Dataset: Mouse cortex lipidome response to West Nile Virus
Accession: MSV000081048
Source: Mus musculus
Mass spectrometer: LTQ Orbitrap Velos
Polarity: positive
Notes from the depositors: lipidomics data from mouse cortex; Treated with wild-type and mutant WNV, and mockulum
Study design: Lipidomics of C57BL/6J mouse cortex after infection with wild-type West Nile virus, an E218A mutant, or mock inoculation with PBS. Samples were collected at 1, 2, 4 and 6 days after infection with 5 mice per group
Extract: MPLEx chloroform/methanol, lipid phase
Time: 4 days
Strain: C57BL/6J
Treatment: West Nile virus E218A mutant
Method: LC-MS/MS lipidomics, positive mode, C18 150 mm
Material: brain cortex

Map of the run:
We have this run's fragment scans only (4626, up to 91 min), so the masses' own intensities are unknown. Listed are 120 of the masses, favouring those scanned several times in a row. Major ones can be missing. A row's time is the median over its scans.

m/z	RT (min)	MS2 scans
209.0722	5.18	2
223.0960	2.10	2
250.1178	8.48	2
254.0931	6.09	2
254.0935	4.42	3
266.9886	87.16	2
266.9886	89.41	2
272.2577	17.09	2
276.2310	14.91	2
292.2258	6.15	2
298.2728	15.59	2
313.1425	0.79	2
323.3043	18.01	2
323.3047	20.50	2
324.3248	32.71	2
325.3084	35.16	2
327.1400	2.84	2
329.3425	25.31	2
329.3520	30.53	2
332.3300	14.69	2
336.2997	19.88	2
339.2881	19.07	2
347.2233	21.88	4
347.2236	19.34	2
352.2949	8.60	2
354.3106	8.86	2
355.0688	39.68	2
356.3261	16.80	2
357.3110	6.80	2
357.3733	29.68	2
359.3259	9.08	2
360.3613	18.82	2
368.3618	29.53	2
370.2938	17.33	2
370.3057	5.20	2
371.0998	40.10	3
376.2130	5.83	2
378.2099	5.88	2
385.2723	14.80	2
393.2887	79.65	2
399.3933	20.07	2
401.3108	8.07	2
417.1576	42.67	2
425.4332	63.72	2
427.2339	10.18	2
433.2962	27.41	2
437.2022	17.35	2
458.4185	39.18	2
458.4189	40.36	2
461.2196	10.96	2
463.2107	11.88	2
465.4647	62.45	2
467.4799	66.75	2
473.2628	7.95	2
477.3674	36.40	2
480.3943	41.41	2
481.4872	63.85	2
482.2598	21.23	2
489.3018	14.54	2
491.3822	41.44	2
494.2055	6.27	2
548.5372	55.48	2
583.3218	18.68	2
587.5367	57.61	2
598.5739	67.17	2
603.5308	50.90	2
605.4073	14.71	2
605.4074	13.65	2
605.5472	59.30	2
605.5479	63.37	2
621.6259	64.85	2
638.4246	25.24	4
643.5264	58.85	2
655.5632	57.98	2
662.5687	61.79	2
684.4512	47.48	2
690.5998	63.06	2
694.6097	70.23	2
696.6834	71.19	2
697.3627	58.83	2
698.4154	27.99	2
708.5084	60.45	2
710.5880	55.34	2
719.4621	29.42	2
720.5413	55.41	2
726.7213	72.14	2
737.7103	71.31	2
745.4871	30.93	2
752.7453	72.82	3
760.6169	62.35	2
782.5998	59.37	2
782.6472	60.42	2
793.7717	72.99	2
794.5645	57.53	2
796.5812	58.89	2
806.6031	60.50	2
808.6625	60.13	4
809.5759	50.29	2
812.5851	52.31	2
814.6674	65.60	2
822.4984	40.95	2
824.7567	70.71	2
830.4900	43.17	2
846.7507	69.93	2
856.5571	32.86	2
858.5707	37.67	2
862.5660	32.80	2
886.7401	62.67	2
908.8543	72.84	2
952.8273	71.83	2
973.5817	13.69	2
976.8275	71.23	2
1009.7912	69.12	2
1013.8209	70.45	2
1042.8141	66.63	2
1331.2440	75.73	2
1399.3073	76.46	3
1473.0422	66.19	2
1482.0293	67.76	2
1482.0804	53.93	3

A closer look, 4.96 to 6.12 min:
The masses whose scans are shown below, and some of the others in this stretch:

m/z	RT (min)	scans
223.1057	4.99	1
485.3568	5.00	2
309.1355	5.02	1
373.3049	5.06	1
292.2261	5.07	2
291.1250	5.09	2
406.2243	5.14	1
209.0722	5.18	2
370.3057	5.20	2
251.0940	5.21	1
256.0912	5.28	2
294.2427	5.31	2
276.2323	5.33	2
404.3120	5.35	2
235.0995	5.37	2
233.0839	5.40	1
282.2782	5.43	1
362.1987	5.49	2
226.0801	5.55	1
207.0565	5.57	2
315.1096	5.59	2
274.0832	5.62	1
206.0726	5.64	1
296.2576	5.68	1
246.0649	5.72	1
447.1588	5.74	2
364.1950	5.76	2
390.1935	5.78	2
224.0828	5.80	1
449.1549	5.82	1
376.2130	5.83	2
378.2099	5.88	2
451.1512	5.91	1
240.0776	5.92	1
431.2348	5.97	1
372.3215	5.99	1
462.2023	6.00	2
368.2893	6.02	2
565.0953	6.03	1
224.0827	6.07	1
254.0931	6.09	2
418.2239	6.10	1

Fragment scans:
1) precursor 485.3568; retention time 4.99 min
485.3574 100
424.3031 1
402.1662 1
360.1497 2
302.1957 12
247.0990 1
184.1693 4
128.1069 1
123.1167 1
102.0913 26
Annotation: [M+H]+ of C26H48N2O6, probably CC1(C)CC(OC(=O)CCC(=O)OC2CC(C)(C)N(CCO)C(C)(C)C2)CC(C)(C)N1CCO. Class: Piperidines.
Structure candidates for C26H48N2O6 [M+H]+, most likely first:
- CC1(C)CC(OC(=O)CCC(=O)OC2CC(C)(C)N(CCO)C(C)(C)C2)CC(C)(C)N1CCO, p=71%
- CCON1C(C)(C)CC(OC(=O)CCC(=O)OC2CC(C)(C)N(OCC)C(C)(C)C2)CC1(C)C, p=4%
- none of these, p=25%
Annotated peaks:
- 485.3574 = C26H49N2O6+ (precursor)
- 302.1957 = C15H28NO5+
- 184.1693 = C11H22NO+
- 128.1069 = C7H14NO+
- 123.1167 = C9H15+
- 102.0913 = C5H12NO+

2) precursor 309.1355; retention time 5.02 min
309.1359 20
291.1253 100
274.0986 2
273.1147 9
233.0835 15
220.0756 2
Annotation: Ion C16H22ClN2O2+, likely [M+H]+ of C16H21ClN2O2; structure open.
Annotated peaks:
- 309.1359 = C16H22ClN2O2+ (precursor)
- 291.1253 = C16H20ClN2O+
- 273.1147 = C16H18ClN2+
- 233.0835 = C13H14ClN2+

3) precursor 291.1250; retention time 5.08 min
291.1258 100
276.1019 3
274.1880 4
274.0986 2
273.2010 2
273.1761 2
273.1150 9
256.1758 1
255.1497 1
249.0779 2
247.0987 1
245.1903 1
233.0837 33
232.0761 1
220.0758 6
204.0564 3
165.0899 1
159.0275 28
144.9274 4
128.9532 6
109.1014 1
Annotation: Elutes with scan 2, and the two masses fit one molecule, C16H21ClN2O2, as [M+H]+ there and [M+H-H2O]+ here. So this ion is probably C16H20ClN2O+.
Annotated peaks:
- 291.1258 = C16H20ClN2O+ (precursor)
- 274.0986 = C16H17ClNO+
- 273.1150 = C16H18ClN2+
- 255.1497 = C16H19N2O+
- 249.0779 = C13H14ClN2O+
- 233.0837 = C13H14ClN2+
- 220.0758 = C12H13ClN2+•
- 204.0564 = C12H11ClN+

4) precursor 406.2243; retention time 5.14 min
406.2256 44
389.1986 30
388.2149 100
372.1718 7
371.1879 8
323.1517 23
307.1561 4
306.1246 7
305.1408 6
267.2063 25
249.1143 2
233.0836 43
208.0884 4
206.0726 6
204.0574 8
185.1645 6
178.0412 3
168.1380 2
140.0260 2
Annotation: Ion C22H33ClN3O2+, likely [M+H]+ of C22H32ClN3O2; structure open.
Annotated peaks:
- 406.2256 = C22H33ClN3O2+ (precursor)
- 389.1986 = C22H30ClN2O2+
- 388.2149 = C22H31ClN3O+
- 371.1879 = C22H28ClN2O+
- 323.1517 = C17H24ClN2O2+
- 306.1246 = C17H21ClNO2+
- 305.1408 = C17H22ClN2O+
- 267.2063 = C15H27N2O2+
- 233.0836 = C13H14ClN2+
- 208.0884 = C12H15ClN+
- 206.0726 = C12H13ClN+
- 204.0574 = C12H11ClN+
- 185.1645 = C10H21N2O+

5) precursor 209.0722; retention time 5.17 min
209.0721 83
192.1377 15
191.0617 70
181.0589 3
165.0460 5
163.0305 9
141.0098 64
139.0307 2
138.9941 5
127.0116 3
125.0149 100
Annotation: Ion C12H14ClO+, likely [M+H]+ of C12H13ClO; structure open.
Structure candidates for C12H13ClO [M+H]+, most likely first:
- (2-chlorophenyl)-cyclopentylmethanone, O=C(c1ccccc1Cl)C1CCCC1, p=5%
- 2-(2-chlorophenyl)cyclohexan-1-one, O=C1CCCCC1c1ccccc1Cl, p=3%
- (4-chlorophenyl)-cyclopentylmethanone, O=C(c1ccc(Cl)cc1)C1CCCC1, p=3%
- none of these, p=89%
Annotated peaks:
- 209.0721 = C12H14ClO+ (precursor)
- 191.0617 = C12H12Cl+
- 165.0460 = C10H10Cl+
- 163.0305 = C10H8Cl+
- 141.0098 = C7H6ClO+
- 138.9941 = C7H4ClO+
- 125.0149 = C7H6Cl+

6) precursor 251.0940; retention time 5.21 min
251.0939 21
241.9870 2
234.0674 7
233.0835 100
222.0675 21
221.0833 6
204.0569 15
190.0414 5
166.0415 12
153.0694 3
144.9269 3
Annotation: Ion C13H16ClN2O+, likely [M+H]+ of C13H15ClN2O; structure open.
Annotated peaks:
- 251.0939 = C13H16ClN2O+ (precursor)
- 234.0674 = C13H13ClNO+
- 233.0835 = C13H14ClN2+
- 222.0675 = C12H13ClNO+
- 221.0833 = C12H14ClN2+
- 204.0569 = C12H11ClN+
- 190.0414 = C11H9ClN+
- 166.0415 = C9H9ClN+

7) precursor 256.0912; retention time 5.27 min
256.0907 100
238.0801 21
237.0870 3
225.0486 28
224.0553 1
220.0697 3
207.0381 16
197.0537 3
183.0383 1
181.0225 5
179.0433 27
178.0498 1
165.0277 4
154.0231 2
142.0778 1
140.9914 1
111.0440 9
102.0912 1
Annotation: Tentative composition C13H17ClNO2+. The selected precursor is its M+2 isotope peak.

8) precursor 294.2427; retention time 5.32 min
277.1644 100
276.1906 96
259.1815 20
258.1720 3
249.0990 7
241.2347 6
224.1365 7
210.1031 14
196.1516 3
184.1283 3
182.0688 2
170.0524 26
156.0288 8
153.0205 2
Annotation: Ion formula C18H32NO2+; adduct and structure open. This scan alone may not settle the call. Some main peaks are unassigned, so the spectrum may be mixed.

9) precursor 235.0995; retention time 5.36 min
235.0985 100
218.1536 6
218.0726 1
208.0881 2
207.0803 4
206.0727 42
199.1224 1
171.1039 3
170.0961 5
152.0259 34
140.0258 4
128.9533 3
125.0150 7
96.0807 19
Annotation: Formula candidates: C13H16ClN2+, score 0.51. Top candidate: [M+H]+ of C13H15ClN2. Assuming C13H16ClN2+: peaks explained: 208.0881 C12H15ClN+, 206.0727 C12H13ClN+, 170.0961 C12H12N+, 152.0259 C8H7ClN+, 140.0258 C7H7ClN+, 125.0150 C7H6Cl+, 96.0807 C6H10N+. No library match.

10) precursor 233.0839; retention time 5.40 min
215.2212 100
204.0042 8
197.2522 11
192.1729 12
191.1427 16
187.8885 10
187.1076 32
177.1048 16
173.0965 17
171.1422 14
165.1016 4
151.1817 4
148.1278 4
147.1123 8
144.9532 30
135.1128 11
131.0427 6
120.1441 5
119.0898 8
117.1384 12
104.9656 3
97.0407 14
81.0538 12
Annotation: No confident formula. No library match.

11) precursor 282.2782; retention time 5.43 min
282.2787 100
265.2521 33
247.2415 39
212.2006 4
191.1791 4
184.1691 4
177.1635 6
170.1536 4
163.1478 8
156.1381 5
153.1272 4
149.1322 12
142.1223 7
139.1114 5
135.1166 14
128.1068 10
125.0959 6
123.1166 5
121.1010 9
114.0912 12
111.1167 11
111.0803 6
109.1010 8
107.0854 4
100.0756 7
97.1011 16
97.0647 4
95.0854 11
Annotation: Tentatively the lipid FA 18:1 amide (C18H35NO, [M+H]+).
Annotated peaks:
- 282.2787 = C18H36NO+ (precursor)
- 265.2521 = C18H33O+
- 247.2415 = C18H31+
- 212.2006 = C13H26NO+
- 184.1691 = C11H22NO+
- 170.1536 = C10H20NO+
- 156.1381 = C9H18NO+
- 153.1272 = C10H17O+
- 149.1322 = C11H17+
- 142.1223 = C8H16NO+
- 139.1114 = C9H15O+
- 135.1166 = C10H15+
- 128.1068 = C7H14NO+
- 125.0959 = C8H13O+
- 123.1166 = C9H15+
- 121.1010 = C9H13+
- 114.0912 = C6H12NO+
- 111.1167 = C8H15+
- 111.0803 = C7H11O+
- 109.1010 = C8H13+
- 107.0854 = C8H11+
- 100.0756 = C5H10NO+
- 97.1011 = C7H13+
- 97.0647 = C6H9O+
- 95.0854 = C7H11+

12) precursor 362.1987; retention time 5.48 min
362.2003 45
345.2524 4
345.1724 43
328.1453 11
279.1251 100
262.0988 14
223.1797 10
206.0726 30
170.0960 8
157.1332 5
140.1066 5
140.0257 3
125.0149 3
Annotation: Mass differences fit NH3 to 345.1724. Formula candidates: C20H29ClN3O+, score 0.51; C17H32NO5S+, score 0.10. Top candidate: [M+H]+ of C20H28ClN3O. Assuming C20H29ClN3O+: fragment formulas: 345.1724 C20H26ClN2O+, 279.1251 C15H20ClN2O+, 262.0988 C15H17ClNO+, 223.1797 C13H23N2O+, 206.0726 C12H13ClN+, 170.0960 C12H12N+, 157.1332 C8H17N2O+, 140.1066 C8H14NO+. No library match.

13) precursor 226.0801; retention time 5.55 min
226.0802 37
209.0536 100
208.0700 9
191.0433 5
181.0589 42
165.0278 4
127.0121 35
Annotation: Mass differences fit NH3 to 209.0536, CH3NO to 181.0589. No confident formula. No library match.

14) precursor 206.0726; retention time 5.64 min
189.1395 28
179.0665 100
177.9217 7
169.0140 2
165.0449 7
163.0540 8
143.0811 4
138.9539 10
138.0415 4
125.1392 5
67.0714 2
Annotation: Ion formula C12H13ClN+; adduct and structure open. This scan alone may not settle the call. Some main peaks are unassigned, so the spectrum may be mixed.

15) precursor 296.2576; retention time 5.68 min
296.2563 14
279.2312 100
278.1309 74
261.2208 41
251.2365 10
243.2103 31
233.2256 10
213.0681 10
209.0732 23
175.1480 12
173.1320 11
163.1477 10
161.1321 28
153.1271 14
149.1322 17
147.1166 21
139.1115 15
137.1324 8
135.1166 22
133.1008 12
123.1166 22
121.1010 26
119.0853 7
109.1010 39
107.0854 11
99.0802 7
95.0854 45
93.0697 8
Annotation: Tentatively the lipid FA 18:3 (C18H30O2, [M+NH4]+).
Annotated peaks:
- 296.2563 = C18H34NO2+ (precursor)
- 279.2312 = C18H31O2+
- 261.2208 = C18H29O+
- 251.2365 = C17H31O+
- 243.2103 = C18H27+
- 233.2256 = C17H29+
- 163.1477 = C12H19+
- 161.1321 = C12H17+
- 153.1271 = C10H17O+
- 149.1322 = C11H17+
- 147.1166 = C11H15+
- 139.1115 = C9H15O+
- 137.1324 = C10H17+
- 135.1166 = C10H15+
- 133.1008 = C10H13+
- 123.1166 = C9H15+
- 121.1010 = C9H13+
- 119.0853 = C9H11+
- 109.1010 = C8H13+
- 107.0854 = C8H11+
- 99.0802 = C6H11O+
- 95.0854 = C7H11+
- 93.0697 = C7H9+

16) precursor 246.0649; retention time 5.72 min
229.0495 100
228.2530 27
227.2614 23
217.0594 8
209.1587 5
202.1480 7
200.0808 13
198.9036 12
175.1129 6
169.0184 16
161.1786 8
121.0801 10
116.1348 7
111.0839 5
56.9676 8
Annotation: Tentative composition C12H14ClNNaO+. This ion alone may not settle the call.

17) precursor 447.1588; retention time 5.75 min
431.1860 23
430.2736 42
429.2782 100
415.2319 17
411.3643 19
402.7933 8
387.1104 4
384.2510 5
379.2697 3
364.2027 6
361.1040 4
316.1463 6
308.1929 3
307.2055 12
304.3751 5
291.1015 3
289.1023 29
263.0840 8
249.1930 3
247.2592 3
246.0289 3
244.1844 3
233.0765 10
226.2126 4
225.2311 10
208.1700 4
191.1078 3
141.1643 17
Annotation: Tentative composition C24H29Cl2N2O2+. This ion alone may not settle the call.

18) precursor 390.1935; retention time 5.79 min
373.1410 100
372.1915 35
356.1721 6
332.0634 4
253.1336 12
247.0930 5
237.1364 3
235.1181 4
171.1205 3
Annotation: Ion formula C21H29ClN3O2+; adduct and structure open. This scan alone may not settle the call. Some main peaks are unassigned, so the spectrum may be mixed.

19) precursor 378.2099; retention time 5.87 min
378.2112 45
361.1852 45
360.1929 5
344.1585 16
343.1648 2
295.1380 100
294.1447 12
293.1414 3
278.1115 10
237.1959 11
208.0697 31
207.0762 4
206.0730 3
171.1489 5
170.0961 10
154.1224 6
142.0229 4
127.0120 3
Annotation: Mass differences fit NH3 to 361.1852. Small ions: 170.0961 C12H12N+, 154.1224 C9H16NO+. No confident formula. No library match.

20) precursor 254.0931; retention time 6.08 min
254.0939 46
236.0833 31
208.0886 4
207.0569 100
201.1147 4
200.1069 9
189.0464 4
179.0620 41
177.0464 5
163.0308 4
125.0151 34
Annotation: [M+H]+ of C13H16ClNO2; best candidate, uncertain: 2-(2-chlorophenyl)-2-[hydroxy(methyl)amino]cyclohexan-1-one, CN(O)C1(c2ccccc2Cl)CCCCC1=O. Class: Benzene and substituted derivatives.
Structure candidates for C13H16ClNO2 [M+H]+, most likely first:
- 2-(2-chlorophenyl)-2-[hydroxy(methyl)amino]cyclohexan-1-one, CN(O)C1(c2ccccc2Cl)CCCCC1=O, p=56%
- Cyclohexanone, 2-(2-chlorophenyl)-6-hydroxy-2-(methylamino), CNC1(c2ccccc2Cl)CCCC(O)C1=O, p=14%
- none of these, p=30%
Annotated peaks:
- 254.0939 = C13H17ClNO2+ (precursor)
- 236.0833 = C13H15ClNO+
- 207.0569 = C12H12ClO+
- 200.1069 = C13H14NO+
- 179.0620 = C11H12Cl+
- 177.0464 = C11H10Cl+
- 125.0151 = C7H6Cl+

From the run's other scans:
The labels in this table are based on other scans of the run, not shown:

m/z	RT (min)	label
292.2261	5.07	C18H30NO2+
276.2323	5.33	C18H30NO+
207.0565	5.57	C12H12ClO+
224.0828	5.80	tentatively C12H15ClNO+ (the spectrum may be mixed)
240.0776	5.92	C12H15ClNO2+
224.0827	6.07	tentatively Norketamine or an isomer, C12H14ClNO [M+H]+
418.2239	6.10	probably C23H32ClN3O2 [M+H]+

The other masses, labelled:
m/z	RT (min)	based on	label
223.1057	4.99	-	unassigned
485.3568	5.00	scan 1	likely CC1(C)CC(OC(=O)CCC(=O)OC2CC(C)(C)N(CCO)C(C)(C)C2)CC(C)(C)N1CCO, C26H48N2O6 [M+H]+, usually a lab contaminant
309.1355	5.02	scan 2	probably C16H21ClN2O2 [M+H]+
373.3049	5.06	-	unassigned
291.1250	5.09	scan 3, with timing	probably [M+H-H2O]+ of the molecule that gives 309.1355 (C16H21ClN2O2)
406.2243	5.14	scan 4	probably C22H32ClN3O2 [M+H]+
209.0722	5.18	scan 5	probably C12H13ClO [M+H]+
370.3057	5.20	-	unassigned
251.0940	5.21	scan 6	probably C13H15ClN2O [M+H]+
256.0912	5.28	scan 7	perhaps an isotope peak of C13H17ClNO2+
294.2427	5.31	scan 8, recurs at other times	probably C18H32NO2+ (the spectrum may be mixed) (perhaps background, or a peak's tail)
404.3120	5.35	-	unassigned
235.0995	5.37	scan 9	unassigned
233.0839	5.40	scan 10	unassigned
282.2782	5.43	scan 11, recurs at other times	tentatively FA 18:1 amide, C18H35NO [M+H]+, usually a lab contaminant (perhaps background, or a peak's tail)
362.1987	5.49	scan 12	unassigned
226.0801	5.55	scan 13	unassigned
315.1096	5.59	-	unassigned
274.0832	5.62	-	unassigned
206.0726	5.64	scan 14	probably C12H13ClN+ (the spectrum may be mixed)
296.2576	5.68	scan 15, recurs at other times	tentatively FA 18:3, C18H30O2 [M+NH4]+ (perhaps background, or a peak's tail)
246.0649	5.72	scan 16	tentatively C12H14ClNNaO+
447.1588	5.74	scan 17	tentatively C24H29Cl2N2O2+
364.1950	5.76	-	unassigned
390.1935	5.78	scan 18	probably C21H29ClN3O2+ (the spectrum may be mixed)
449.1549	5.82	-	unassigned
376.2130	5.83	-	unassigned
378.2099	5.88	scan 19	unassigned
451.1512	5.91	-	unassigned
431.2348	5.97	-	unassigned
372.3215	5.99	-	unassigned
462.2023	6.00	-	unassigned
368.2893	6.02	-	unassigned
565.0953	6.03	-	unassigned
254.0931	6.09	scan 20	tentatively 2-(2-chlorophenyl)-2-[hydroxy(methyl)amino]cyclohexan-1-one, C13H16ClNO2 [M+H]+

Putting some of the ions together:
- At 5.02 min, 2 masses probably come from one molecule, C16H21ClN2O2: 309.1355 [M+H]+ and 291.1250 [M+H-H2O]+.